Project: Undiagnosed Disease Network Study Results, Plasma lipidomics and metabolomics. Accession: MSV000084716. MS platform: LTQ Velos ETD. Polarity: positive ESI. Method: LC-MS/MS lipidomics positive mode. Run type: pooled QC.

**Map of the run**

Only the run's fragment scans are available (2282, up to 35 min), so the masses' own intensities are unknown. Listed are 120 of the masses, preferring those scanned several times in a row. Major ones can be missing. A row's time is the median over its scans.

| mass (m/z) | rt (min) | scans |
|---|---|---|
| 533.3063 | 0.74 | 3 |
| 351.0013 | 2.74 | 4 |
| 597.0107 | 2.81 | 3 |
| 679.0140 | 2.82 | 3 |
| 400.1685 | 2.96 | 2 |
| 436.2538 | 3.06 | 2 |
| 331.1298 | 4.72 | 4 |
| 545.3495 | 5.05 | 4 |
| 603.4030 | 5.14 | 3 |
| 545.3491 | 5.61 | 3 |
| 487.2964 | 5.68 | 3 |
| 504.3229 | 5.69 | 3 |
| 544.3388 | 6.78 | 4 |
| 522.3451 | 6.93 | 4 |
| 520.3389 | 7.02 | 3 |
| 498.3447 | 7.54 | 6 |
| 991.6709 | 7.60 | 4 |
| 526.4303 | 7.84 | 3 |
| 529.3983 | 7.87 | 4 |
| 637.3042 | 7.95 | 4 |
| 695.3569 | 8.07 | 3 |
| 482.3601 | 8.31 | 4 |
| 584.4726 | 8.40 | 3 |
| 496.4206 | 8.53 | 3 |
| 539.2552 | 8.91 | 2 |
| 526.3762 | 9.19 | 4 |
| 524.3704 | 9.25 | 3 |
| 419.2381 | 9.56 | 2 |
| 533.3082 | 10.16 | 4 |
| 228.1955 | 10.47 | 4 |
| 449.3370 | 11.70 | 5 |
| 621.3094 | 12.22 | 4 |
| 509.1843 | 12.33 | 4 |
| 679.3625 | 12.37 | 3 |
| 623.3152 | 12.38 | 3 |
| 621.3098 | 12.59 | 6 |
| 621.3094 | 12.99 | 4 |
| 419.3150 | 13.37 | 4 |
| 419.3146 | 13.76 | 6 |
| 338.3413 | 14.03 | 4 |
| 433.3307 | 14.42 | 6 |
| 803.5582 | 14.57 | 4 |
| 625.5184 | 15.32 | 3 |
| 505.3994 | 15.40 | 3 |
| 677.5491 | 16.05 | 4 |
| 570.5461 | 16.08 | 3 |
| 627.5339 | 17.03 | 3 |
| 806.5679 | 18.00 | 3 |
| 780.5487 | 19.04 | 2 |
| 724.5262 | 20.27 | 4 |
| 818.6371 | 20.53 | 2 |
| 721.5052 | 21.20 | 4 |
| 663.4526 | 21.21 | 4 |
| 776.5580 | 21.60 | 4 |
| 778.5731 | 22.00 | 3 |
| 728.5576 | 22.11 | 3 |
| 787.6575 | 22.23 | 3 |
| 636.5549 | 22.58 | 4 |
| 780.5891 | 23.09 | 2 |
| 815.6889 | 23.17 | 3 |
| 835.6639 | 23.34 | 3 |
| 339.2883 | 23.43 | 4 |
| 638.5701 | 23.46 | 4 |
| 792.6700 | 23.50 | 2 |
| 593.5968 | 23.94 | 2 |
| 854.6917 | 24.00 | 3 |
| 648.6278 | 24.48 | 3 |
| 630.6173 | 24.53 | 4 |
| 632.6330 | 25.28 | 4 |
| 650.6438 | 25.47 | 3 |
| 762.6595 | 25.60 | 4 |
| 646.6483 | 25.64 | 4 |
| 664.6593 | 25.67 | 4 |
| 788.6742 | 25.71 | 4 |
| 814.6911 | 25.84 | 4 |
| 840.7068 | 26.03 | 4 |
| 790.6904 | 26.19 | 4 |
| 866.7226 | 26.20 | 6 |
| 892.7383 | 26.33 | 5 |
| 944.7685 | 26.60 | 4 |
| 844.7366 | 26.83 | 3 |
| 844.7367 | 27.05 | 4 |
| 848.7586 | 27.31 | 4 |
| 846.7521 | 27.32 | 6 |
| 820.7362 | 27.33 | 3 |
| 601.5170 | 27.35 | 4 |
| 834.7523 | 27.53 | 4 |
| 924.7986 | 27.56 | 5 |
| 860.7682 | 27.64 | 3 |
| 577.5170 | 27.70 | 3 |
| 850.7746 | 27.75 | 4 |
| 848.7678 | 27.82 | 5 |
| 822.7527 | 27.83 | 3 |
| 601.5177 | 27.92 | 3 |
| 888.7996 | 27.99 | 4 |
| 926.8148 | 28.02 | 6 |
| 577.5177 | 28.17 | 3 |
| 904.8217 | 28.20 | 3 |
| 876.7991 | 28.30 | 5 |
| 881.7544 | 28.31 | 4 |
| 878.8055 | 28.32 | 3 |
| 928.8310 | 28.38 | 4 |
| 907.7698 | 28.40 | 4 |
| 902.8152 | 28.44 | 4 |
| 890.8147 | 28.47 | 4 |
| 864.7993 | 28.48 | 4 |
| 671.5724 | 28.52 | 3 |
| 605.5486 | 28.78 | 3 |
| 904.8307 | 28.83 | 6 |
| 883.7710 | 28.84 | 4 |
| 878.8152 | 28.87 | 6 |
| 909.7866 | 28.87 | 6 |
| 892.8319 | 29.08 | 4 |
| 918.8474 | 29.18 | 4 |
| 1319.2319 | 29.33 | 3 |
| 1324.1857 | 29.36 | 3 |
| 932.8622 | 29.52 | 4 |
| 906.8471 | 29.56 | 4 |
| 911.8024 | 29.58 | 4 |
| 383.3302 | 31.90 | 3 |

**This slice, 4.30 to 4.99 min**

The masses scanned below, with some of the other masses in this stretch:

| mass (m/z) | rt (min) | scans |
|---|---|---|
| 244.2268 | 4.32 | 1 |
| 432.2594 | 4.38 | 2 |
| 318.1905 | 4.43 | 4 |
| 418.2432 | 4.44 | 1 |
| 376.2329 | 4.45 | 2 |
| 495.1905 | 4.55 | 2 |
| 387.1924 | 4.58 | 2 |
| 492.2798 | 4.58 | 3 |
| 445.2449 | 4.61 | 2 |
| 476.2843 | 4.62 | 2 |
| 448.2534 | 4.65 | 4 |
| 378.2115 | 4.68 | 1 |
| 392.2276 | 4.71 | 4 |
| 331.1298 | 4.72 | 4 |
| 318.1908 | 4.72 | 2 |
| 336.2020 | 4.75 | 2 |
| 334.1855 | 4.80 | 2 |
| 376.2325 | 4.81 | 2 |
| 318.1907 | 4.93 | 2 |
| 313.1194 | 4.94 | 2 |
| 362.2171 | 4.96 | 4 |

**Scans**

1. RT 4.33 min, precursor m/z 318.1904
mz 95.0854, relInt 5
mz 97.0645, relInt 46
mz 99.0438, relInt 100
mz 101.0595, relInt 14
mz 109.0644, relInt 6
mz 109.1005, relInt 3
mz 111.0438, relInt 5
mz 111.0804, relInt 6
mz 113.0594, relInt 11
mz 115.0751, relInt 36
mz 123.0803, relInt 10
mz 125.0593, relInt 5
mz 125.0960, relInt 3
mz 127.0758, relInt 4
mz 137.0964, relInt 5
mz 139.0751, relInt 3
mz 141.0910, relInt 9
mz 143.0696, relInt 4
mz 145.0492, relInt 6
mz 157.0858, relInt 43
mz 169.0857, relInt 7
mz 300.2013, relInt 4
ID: Likely formula C15H24O6 ([M+NH4]+, ion C15H28NO6+).
Structure candidates for C15H24O6 [M+NH4]+, most likely first: 0.11 CC=COC1C(C2COC(C)(C)O2)OC2OC(C)(C)OC21; 0.89 none of these
Peak assignments: 95.0854 = C7H11+; 97.0645 = C6H9O+; 99.0438 = C5H7O2+; 101.0595 = C5H9O2+; 109.0644 = C7H9O+; 111.0438 = C6H7O2+; 111.0804 = C7H11O+; 113.0594 = C6H9O2+; 115.0751 = C6H11O2+; 123.0803 = C8H11O+; 125.0593 = C7H9O2+; 127.0758 = C7H11O2+; 137.0964 = C9H13O+; 141.0910 = C8H13O2+; 143.0696 = C7H11O3+; 145.0492 = C6H9O4+; 157.0858 = C8H13O3+; 169.0857 = C9H13O3+

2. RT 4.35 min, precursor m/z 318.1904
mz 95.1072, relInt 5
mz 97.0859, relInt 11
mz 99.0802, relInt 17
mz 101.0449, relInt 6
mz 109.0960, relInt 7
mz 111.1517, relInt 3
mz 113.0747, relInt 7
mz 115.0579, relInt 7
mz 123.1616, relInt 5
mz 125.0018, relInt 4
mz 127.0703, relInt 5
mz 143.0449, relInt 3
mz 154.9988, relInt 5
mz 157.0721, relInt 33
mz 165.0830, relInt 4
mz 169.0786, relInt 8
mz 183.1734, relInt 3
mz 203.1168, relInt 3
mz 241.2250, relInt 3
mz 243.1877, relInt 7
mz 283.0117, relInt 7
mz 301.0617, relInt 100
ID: Ion formula C15H28NO6+; adduct and structure open. This scan alone may not settle the call. Some main peaks are unassigned, so the spectrum may be mixed.

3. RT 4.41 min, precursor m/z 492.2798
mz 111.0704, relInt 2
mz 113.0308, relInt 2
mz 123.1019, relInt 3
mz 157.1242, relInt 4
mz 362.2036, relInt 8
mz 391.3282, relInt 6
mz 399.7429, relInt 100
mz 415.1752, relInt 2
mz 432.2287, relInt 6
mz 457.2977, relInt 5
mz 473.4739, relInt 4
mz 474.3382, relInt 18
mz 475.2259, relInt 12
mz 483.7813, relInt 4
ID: Ion formula C23H42NO10+; adduct and structure open. This scan alone may not settle the call. Some main peaks are unassigned, so the spectrum may be mixed.

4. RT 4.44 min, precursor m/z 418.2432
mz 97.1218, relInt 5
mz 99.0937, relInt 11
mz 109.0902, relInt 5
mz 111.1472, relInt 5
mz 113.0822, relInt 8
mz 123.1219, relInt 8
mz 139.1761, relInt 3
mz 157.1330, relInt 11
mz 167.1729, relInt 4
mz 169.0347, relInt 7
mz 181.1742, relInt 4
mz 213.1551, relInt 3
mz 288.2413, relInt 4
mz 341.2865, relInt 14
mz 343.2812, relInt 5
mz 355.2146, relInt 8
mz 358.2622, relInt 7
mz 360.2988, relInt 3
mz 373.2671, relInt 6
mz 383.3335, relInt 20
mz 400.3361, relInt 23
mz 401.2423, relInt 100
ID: Ion formula probably C20H36NO8+. This scan alone may not settle the call.

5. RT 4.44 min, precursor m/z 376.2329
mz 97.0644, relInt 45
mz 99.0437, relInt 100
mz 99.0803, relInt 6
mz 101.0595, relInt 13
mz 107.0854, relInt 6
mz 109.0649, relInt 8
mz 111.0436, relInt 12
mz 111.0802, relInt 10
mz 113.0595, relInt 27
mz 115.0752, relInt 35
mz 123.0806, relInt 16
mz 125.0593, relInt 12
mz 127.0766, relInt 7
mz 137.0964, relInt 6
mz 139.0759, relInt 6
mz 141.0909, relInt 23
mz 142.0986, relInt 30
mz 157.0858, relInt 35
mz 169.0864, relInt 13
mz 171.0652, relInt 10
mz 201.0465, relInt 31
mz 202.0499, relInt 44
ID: By mass alone: 171.0652 C8H11O4+, 169.0864 C9H13O3+, 157.0858 C8H13O3+, 141.0909 C8H13O2+, 139.0759 C8H11O2+, 137.0964 C9H13O+, 123.0806 C8H11O+, 115.0752 C6H11O2+, 113.0595 C6H9O2+, 111.0802 C7H11O+, 109.0649 C7H9O+, 107.0854 C8H11+, 101.0595 C5H9O2+, 99.0803 C6H11O+, 99.0437 C5H7O2+, 97.0644 C6H9O+.

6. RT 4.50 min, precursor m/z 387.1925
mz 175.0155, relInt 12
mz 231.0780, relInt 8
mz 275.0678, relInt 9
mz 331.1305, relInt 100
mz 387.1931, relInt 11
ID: Neutral losses: C4H8 to 331.1305. Tentative formulas, best first: C19H32O6P+, score 0.56; C24H28NaO3+, score 0.09. Under C19H32O6P+: fragment formulas: 331.1305 C15H24O6P+, 275.0678 C11H16O6P+, 231.0780 C10H16O4P+, 175.0155 C6H8O4P+.

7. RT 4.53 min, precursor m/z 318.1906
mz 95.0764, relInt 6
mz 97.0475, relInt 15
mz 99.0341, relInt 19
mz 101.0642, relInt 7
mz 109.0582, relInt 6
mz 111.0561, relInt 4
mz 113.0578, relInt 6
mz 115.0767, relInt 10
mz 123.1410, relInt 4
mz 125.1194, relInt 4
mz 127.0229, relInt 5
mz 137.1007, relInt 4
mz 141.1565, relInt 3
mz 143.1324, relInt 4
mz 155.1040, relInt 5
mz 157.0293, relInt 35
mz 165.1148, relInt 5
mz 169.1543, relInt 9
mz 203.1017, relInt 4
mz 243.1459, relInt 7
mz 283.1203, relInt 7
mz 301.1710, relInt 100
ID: Ion formula C15H28NO6+; adduct and structure open. This scan alone may not settle the call. Some main peaks are unassigned, so the spectrum may be mixed.

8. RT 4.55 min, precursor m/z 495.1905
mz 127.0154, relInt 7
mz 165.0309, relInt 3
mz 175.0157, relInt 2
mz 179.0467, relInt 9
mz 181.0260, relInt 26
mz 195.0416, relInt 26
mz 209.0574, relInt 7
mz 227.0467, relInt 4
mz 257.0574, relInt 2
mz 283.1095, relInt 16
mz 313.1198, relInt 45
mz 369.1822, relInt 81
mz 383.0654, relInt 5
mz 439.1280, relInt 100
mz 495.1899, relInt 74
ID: Neutral losses: C4H8 to 439.1280. Tentative formulas, best first: C21H37O9P2+, score 0.67. The first would be C21H36O9P2 as [M+H]+. Under C21H37O9P2+: peaks explained: 439.1280 C17H29O9P2+, 383.0654 C13H21O9P2+, 369.1822 C19H30O5P+, 313.1198 C15H22O5P+, 283.1095 C14H20O4P+, 227.0467 C10H12O4P+, 209.0574 C7H14O5P+, 195.0416 C6H12O5P+, 181.0260 C5H10O5P+, 179.0467 C6H12O4P+, 127.0154 C2H8O4P+.

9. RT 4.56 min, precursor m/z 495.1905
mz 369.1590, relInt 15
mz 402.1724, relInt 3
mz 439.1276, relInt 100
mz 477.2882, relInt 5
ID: Neutral losses: C4H8 to 439.1276. Tentative formulas, best first: C21H37O9P2+, score 0.46.

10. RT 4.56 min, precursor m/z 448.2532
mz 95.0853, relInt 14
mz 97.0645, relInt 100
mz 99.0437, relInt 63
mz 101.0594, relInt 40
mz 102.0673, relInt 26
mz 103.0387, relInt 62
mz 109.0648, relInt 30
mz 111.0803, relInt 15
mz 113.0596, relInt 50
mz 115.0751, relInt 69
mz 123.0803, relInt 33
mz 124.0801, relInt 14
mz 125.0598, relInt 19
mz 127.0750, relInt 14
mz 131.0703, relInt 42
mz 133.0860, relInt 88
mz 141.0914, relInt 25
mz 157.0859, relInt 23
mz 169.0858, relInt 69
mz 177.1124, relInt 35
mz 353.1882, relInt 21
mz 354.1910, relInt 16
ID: Ion formula probably C21H38NO9+.
Peak assignments: 95.0853 = C7H11+; 97.0645 = C6H9O+; 99.0437 = C5H7O2+; 101.0594 = C5H9O2+; 103.0387 = C4H7O3+; 109.0648 = C7H9O+; 111.0803 = C7H11O+; 113.0596 = C6H9O2+; 115.0751 = C6H11O2+; 123.0803 = C8H11O+; 125.0598 = C7H9O2+; 127.0750 = C7H11O2+; 131.0703 = C6H11O3+; 133.0860 = C6H13O3+; 141.0914 = C8H13O2+; 157.0859 = C8H13O3+; 169.0858 = C9H13O3+; 177.1124 = C8H17O4+; 354.1910 = C18H28NO6+

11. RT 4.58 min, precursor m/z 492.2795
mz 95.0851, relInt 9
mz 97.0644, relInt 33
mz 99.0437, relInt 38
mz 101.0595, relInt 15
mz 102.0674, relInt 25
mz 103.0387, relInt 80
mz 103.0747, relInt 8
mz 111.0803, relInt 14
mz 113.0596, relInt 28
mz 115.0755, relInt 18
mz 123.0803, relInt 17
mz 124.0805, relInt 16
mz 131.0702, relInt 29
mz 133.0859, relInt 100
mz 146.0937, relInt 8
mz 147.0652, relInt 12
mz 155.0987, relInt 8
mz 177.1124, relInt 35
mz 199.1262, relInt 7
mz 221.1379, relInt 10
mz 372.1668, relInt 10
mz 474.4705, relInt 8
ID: Ion formula C23H42NO10+; adduct and structure open. This scan alone may not settle the call.
Peak assignments: 95.0851 = C7H11+; 97.0644 = C6H9O+; 99.0437 = C5H7O2+; 101.0595 = C5H9O2+; 103.0387 = C4H7O3+; 103.0747 = C5H11O2+; 111.0803 = C7H11O+; 113.0596 = C6H9O2+; 115.0755 = C6H11O2+; 123.0803 = C8H11O+; 131.0702 = C6H11O3+; 133.0859 = C6H13O3+; 147.0652 = C6H11O4+; 177.1124 = C8H17O4+; 221.1379 = C10H21O5+

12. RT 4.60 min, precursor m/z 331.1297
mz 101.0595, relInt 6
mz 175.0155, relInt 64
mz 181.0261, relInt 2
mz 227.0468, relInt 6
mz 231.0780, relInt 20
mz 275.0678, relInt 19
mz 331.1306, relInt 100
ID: Ion formula probably C15H24O6P+.
Structure candidates for C15H23O6P [M+H]+, most likely first: 0.15 CCCCOP(=O)(OCC1(CO)COC1)Oc1ccccc1 (in silico); 0.85 none of these
Peak assignments: 101.0595 = C5H9O2+; 175.0155 = C6H8O4P+; 227.0468 = C10H12O4P+; 231.0780 = C10H16O4P+; 275.0678 = C11H16O6P+ (loss of C4H8); 331.1306 = precursor

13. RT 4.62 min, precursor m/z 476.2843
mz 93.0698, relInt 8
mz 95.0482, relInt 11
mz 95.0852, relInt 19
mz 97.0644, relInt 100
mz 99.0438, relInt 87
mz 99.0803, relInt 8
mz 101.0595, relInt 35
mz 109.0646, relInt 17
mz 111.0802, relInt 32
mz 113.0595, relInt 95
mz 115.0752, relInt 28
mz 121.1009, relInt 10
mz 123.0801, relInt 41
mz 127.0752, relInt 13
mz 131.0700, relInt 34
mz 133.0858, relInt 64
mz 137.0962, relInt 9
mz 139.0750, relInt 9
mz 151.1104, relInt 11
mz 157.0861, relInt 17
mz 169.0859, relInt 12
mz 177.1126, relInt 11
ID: Ion formula probably C23H42NO9+.
Peak assignments: 93.0698 = C7H9+; 95.0482 = C6H7O+; 95.0852 = C7H11+; 97.0644 = C6H9O+; 99.0438 = C5H7O2+; 99.0803 = C6H11O+; 101.0595 = C5H9O2+; 109.0646 = C7H9O+; 111.0802 = C7H11O+; 113.0595 = C6H9O2+; 115.0752 = C6H11O2+; 121.1009 = C9H13+; 123.0801 = C8H11O+; 127.0752 = C7H11O2+; 131.0700 = C6H11O3+; 133.0858 = C6H13O3+; 137.0962 = C9H13O+; 139.0750 = C8H11O2+; 157.0861 = C8H13O3+; 169.0859 = C9H13O3+; 177.1126 = C8H17O4+

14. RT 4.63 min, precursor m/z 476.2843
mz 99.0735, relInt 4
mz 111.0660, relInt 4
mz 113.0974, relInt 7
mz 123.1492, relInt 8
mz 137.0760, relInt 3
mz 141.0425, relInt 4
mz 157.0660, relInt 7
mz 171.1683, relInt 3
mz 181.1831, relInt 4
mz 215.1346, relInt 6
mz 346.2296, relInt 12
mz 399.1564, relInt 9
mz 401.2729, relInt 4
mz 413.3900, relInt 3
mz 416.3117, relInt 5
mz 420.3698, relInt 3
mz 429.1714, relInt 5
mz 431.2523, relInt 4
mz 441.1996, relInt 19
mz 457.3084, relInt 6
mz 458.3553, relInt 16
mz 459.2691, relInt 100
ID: Ion formula probably C23H42NO9+. This scan alone may not settle the call. Some main peaks are unassigned, so the spectrum may be mixed.

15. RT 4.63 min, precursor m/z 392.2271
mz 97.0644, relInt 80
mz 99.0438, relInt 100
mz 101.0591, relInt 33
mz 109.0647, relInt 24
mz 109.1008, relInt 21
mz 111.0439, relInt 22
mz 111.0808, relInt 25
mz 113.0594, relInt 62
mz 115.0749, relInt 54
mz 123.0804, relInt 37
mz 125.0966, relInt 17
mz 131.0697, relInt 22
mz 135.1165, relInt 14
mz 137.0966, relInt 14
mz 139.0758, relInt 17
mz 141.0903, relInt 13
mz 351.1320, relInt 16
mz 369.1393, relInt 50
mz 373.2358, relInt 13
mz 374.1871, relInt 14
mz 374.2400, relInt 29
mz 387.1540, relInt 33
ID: Ion formula probably C18H34NO8+.
Peak assignments: 97.0644 = C6H9O+; 99.0438 = C5H7O2+; 101.0591 = C5H9O2+; 109.0647 = C7H9O+; 109.1008 = C8H13+; 111.0439 = C6H7O2+; 111.0808 = C7H11O+; 113.0594 = C6H9O2+; 115.0749 = C6H11O2+; 123.0804 = C8H11O+; 125.0966 = C8H13O+; 131.0697 = C6H11O3+; 135.1165 = C10H15+; 137.0966 = C9H13O+; 139.0758 = C8H11O2+; 141.0903 = C8H13O2+

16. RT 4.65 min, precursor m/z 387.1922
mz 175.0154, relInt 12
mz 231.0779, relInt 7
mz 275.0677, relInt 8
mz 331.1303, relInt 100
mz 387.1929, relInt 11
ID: Ion formula probably C22H23N6O+. Possibly formed in the source.
Peak assignments: 331.1303 = C18H15N6O+ (loss of C4H8); 387.1929 = precursor

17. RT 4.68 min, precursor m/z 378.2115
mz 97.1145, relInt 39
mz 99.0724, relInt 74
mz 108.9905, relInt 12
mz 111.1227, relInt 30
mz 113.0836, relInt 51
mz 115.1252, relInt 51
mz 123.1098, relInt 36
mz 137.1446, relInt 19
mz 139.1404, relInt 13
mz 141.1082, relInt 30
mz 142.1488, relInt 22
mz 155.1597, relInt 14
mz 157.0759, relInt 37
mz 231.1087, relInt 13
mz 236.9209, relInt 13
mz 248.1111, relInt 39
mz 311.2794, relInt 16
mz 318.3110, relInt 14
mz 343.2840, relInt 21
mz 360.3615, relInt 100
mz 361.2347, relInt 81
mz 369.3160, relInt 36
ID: Ion formula probably C17H32NO8+. This scan alone may not settle the call. Some main peaks are unassigned, so the spectrum may be mixed.

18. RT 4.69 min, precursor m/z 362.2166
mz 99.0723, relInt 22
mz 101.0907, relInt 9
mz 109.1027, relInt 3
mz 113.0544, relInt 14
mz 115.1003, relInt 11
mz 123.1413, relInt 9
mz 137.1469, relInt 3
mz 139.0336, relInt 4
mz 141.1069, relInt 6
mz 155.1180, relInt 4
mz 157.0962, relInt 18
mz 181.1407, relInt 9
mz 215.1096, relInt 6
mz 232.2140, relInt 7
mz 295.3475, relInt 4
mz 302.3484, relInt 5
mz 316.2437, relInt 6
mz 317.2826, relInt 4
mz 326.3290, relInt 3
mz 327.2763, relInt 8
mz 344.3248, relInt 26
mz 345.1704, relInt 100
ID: Ion formula C17H32NO7+; adduct and structure open. This scan alone may not settle the call. Some main peaks are unassigned, so the spectrum may be mixed.

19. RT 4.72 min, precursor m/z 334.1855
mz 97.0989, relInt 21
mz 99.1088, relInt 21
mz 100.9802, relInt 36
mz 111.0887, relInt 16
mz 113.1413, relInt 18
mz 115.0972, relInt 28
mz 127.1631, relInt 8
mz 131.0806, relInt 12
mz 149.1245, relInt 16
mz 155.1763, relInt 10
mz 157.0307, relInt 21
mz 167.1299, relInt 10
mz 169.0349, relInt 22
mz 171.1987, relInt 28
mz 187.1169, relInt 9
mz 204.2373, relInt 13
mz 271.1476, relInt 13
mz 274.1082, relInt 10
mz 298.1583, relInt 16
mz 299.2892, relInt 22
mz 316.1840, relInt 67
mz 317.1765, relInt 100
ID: Ion formula C15H28NO7+; adduct and structure open. This scan alone may not settle the call. Some main peaks are unassigned, so the spectrum may be mixed.

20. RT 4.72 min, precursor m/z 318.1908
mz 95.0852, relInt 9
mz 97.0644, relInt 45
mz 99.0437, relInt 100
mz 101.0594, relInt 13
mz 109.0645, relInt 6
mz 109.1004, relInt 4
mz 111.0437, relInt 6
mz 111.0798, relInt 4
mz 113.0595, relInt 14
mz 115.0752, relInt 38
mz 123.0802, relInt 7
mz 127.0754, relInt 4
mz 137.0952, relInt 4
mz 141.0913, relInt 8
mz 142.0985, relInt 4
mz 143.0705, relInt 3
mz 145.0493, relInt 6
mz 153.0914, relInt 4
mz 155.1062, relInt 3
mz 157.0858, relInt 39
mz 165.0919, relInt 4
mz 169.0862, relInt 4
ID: Likely formula C15H24O6 ([M+NH4]+, ion C15H28NO6+).
Structure candidates for C15H24O6 [M+NH4]+, most likely first: 0.11 CC=COC1C(C2COC(C)(C)O2)OC2OC(C)(C)OC21; 0.89 none of these
Peak assignments: 95.0852 = C7H11+; 97.0644 = C6H9O+; 99.0437 = C5H7O2+; 101.0594 = C5H9O2+; 109.0645 = C7H9O+; 111.0437 = C6H7O2+; 113.0595 = C6H9O2+; 115.0752 = C6H11O2+; 123.0802 = C8H11O+; 127.0754 = C7H11O2+; 137.0952 = C9H13O+; 141.0913 = C8H13O2+; 145.0493 = C6H9O4+; 157.0858 = C8H13O3+; 169.0862 = C9H13O3+

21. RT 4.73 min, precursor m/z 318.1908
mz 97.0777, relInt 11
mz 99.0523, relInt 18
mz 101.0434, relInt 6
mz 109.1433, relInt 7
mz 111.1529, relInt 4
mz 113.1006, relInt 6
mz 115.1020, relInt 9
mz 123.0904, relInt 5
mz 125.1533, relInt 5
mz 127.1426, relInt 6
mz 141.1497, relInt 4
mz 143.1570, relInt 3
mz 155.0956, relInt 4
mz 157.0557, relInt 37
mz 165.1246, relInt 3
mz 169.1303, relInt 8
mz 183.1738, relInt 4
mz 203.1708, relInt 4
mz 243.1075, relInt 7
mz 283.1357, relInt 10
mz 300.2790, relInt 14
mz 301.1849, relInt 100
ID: Ion formula C15H28NO6+; adduct and structure open. This scan alone may not settle the call. Some main peaks are unassigned, so the spectrum may be mixed.

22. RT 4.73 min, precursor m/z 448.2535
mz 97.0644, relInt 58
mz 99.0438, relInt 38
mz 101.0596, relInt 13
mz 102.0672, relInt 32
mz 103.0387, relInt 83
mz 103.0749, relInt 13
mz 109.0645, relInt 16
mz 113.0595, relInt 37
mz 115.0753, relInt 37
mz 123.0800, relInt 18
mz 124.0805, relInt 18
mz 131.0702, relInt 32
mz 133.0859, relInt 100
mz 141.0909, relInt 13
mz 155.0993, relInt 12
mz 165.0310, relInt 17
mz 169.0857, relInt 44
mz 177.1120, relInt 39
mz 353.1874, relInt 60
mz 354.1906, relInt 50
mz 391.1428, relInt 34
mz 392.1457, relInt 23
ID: By mass alone: 141.0909 C8H13O2+, 133.0859 C6H13O3+, 131.0702 C6H11O3+, 115.0753 C6H11O2+, 113.0595 C6H9O2+, 109.0645 C7H9O+, 103.0387 C4H7O3+, 101.0596 C5H9O2+, 99.0438 C5H7O2+, 97.0644 C6H9O+. Often a marker: 133.0859 (polyethylene glycol unit); isomers are possible.

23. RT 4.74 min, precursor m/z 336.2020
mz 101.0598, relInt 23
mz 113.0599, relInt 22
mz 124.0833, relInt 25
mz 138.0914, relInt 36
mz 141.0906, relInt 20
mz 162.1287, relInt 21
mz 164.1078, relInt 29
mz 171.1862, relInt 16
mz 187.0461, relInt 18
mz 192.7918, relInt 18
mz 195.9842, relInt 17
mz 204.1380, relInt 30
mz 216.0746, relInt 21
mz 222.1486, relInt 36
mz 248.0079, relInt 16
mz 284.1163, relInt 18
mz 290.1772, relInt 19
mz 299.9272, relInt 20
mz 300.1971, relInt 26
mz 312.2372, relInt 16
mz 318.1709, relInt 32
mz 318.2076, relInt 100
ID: By mass alone: 171.1862 C10H23N2+, 113.0599 C6H9O2+, 101.0598 C5H9O2+.

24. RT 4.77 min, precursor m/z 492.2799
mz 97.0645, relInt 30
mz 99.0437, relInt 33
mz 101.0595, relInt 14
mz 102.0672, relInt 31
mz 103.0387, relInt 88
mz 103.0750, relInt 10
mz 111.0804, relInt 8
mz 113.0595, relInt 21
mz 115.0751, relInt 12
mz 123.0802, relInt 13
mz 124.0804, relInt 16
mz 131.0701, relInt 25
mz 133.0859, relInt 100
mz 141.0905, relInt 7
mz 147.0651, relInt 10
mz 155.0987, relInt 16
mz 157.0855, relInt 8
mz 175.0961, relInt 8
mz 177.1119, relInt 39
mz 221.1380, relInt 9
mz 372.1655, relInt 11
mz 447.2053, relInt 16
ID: Ion formula C23H42NO10+; adduct and structure open. This scan alone may not settle the call.
Peak assignments: 97.0645 = C6H9O+; 99.0437 = C5H7O2+; 101.0595 = C5H9O2+; 103.0387 = C4H7O3+; 103.0750 = C5H11O2+; 111.0804 = C7H11O+; 113.0595 = C6H9O2+; 115.0751 = C6H11O2+; 123.0802 = C8H11O+; 131.0701 = C6H11O3+; 133.0859 = C6H13O3+; 141.0905 = C8H13O2+; 147.0651 = C6H11O4+; 157.0855 = C8H13O3+; 175.0961 = C8H15O4+; 177.1119 = C8H17O4+; 221.1380 = C10H21O5+

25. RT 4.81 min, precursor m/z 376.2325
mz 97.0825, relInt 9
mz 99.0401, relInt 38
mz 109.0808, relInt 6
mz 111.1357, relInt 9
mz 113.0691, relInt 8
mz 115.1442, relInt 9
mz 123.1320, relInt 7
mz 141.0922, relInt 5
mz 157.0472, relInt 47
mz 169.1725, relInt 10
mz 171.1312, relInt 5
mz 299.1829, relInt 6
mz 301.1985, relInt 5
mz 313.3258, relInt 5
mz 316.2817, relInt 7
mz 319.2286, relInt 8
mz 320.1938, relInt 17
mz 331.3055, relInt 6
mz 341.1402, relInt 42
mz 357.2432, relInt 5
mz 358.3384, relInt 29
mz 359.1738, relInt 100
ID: Ion formula probably C18H34NO7+. This scan alone may not settle the call. Some main peaks are unassigned, so the spectrum may be mixed.

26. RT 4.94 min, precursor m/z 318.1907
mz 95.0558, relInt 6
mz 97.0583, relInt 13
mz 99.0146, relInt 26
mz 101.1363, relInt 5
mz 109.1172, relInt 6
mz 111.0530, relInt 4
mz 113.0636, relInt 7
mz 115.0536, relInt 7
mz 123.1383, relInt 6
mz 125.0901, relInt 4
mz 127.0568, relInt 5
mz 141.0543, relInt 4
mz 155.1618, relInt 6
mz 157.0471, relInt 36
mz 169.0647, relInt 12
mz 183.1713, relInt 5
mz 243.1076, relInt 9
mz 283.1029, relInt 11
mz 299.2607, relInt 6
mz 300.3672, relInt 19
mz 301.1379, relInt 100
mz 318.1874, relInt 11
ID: Ion formula C15H28NO6+; adduct and structure open. This scan alone may not settle the call. Some main peaks are unassigned, so the spectrum may be mixed.

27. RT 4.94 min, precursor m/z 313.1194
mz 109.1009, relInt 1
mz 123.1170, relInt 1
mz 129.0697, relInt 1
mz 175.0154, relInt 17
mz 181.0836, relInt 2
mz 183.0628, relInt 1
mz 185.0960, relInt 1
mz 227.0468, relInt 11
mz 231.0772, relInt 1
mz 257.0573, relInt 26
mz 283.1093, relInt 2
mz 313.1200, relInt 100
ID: Neutral losses: C4H8 to 257.0573. Tentative formulas, best first: C15H22O5P+, score 0.65; C20H18NaO2+, score 0.12. The first would be C15H21O5P as [M+H]+. Under C15H22O5P+: assigned ions: 283.1093 C14H20O4P+, 257.0573 C11H14O5P+, 231.0772 C10H16O4P+, 227.0468 C10H12O4P+, 175.0154 C6H8O4P+.

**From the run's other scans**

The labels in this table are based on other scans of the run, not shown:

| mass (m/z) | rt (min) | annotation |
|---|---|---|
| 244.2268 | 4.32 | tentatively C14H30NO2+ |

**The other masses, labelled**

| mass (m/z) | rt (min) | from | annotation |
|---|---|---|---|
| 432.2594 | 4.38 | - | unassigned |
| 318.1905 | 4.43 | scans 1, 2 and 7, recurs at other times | probably C15H24O6 [M+NH4]+ (perhaps background, or a peak's tail) |
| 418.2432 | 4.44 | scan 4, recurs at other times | tentatively C20H36NO8+ (perhaps background, or a peak's tail) |
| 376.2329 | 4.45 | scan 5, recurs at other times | unassigned (perhaps background, or a peak's tail) |
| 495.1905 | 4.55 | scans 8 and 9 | unassigned |
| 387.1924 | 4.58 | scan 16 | tentatively C22H23N6O+ |
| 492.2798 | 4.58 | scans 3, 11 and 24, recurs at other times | probably C23H42NO10+ (the spectrum may be mixed) (perhaps background, or a peak's tail) |
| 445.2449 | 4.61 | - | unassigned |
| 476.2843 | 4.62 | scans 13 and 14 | tentatively C23H42NO9+ |
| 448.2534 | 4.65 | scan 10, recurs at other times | tentatively C21H38NO9+ (perhaps background, or a peak's tail) |
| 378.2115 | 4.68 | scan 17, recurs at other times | tentatively C17H32NO8+ (the spectrum may be mixed) (perhaps background, or a peak's tail) |
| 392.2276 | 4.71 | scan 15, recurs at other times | tentatively C18H34NO8+ (perhaps background, or a peak's tail) |
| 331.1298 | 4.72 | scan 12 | tentatively C15H24O6P+ |
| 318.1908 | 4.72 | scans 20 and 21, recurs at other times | probably C15H24O6 [M+NH4]+ (perhaps background, or a peak's tail) |
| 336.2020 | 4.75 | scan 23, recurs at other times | unassigned (perhaps background, or a peak's tail) |
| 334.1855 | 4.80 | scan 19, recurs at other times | probably C15H28NO7+ (the spectrum may be mixed) (perhaps background, or a peak's tail) |
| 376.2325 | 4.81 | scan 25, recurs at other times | tentatively C18H34NO7+ (the spectrum may be mixed) (perhaps background, or a peak's tail) |
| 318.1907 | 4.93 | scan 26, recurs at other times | probably C15H28NO6+ (the spectrum may be mixed) (perhaps background, or a peak's tail) |
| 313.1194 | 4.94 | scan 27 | unassigned |
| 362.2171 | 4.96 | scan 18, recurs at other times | probably C17H32NO7+ (the spectrum may be mixed) (perhaps background, or a peak's tail) |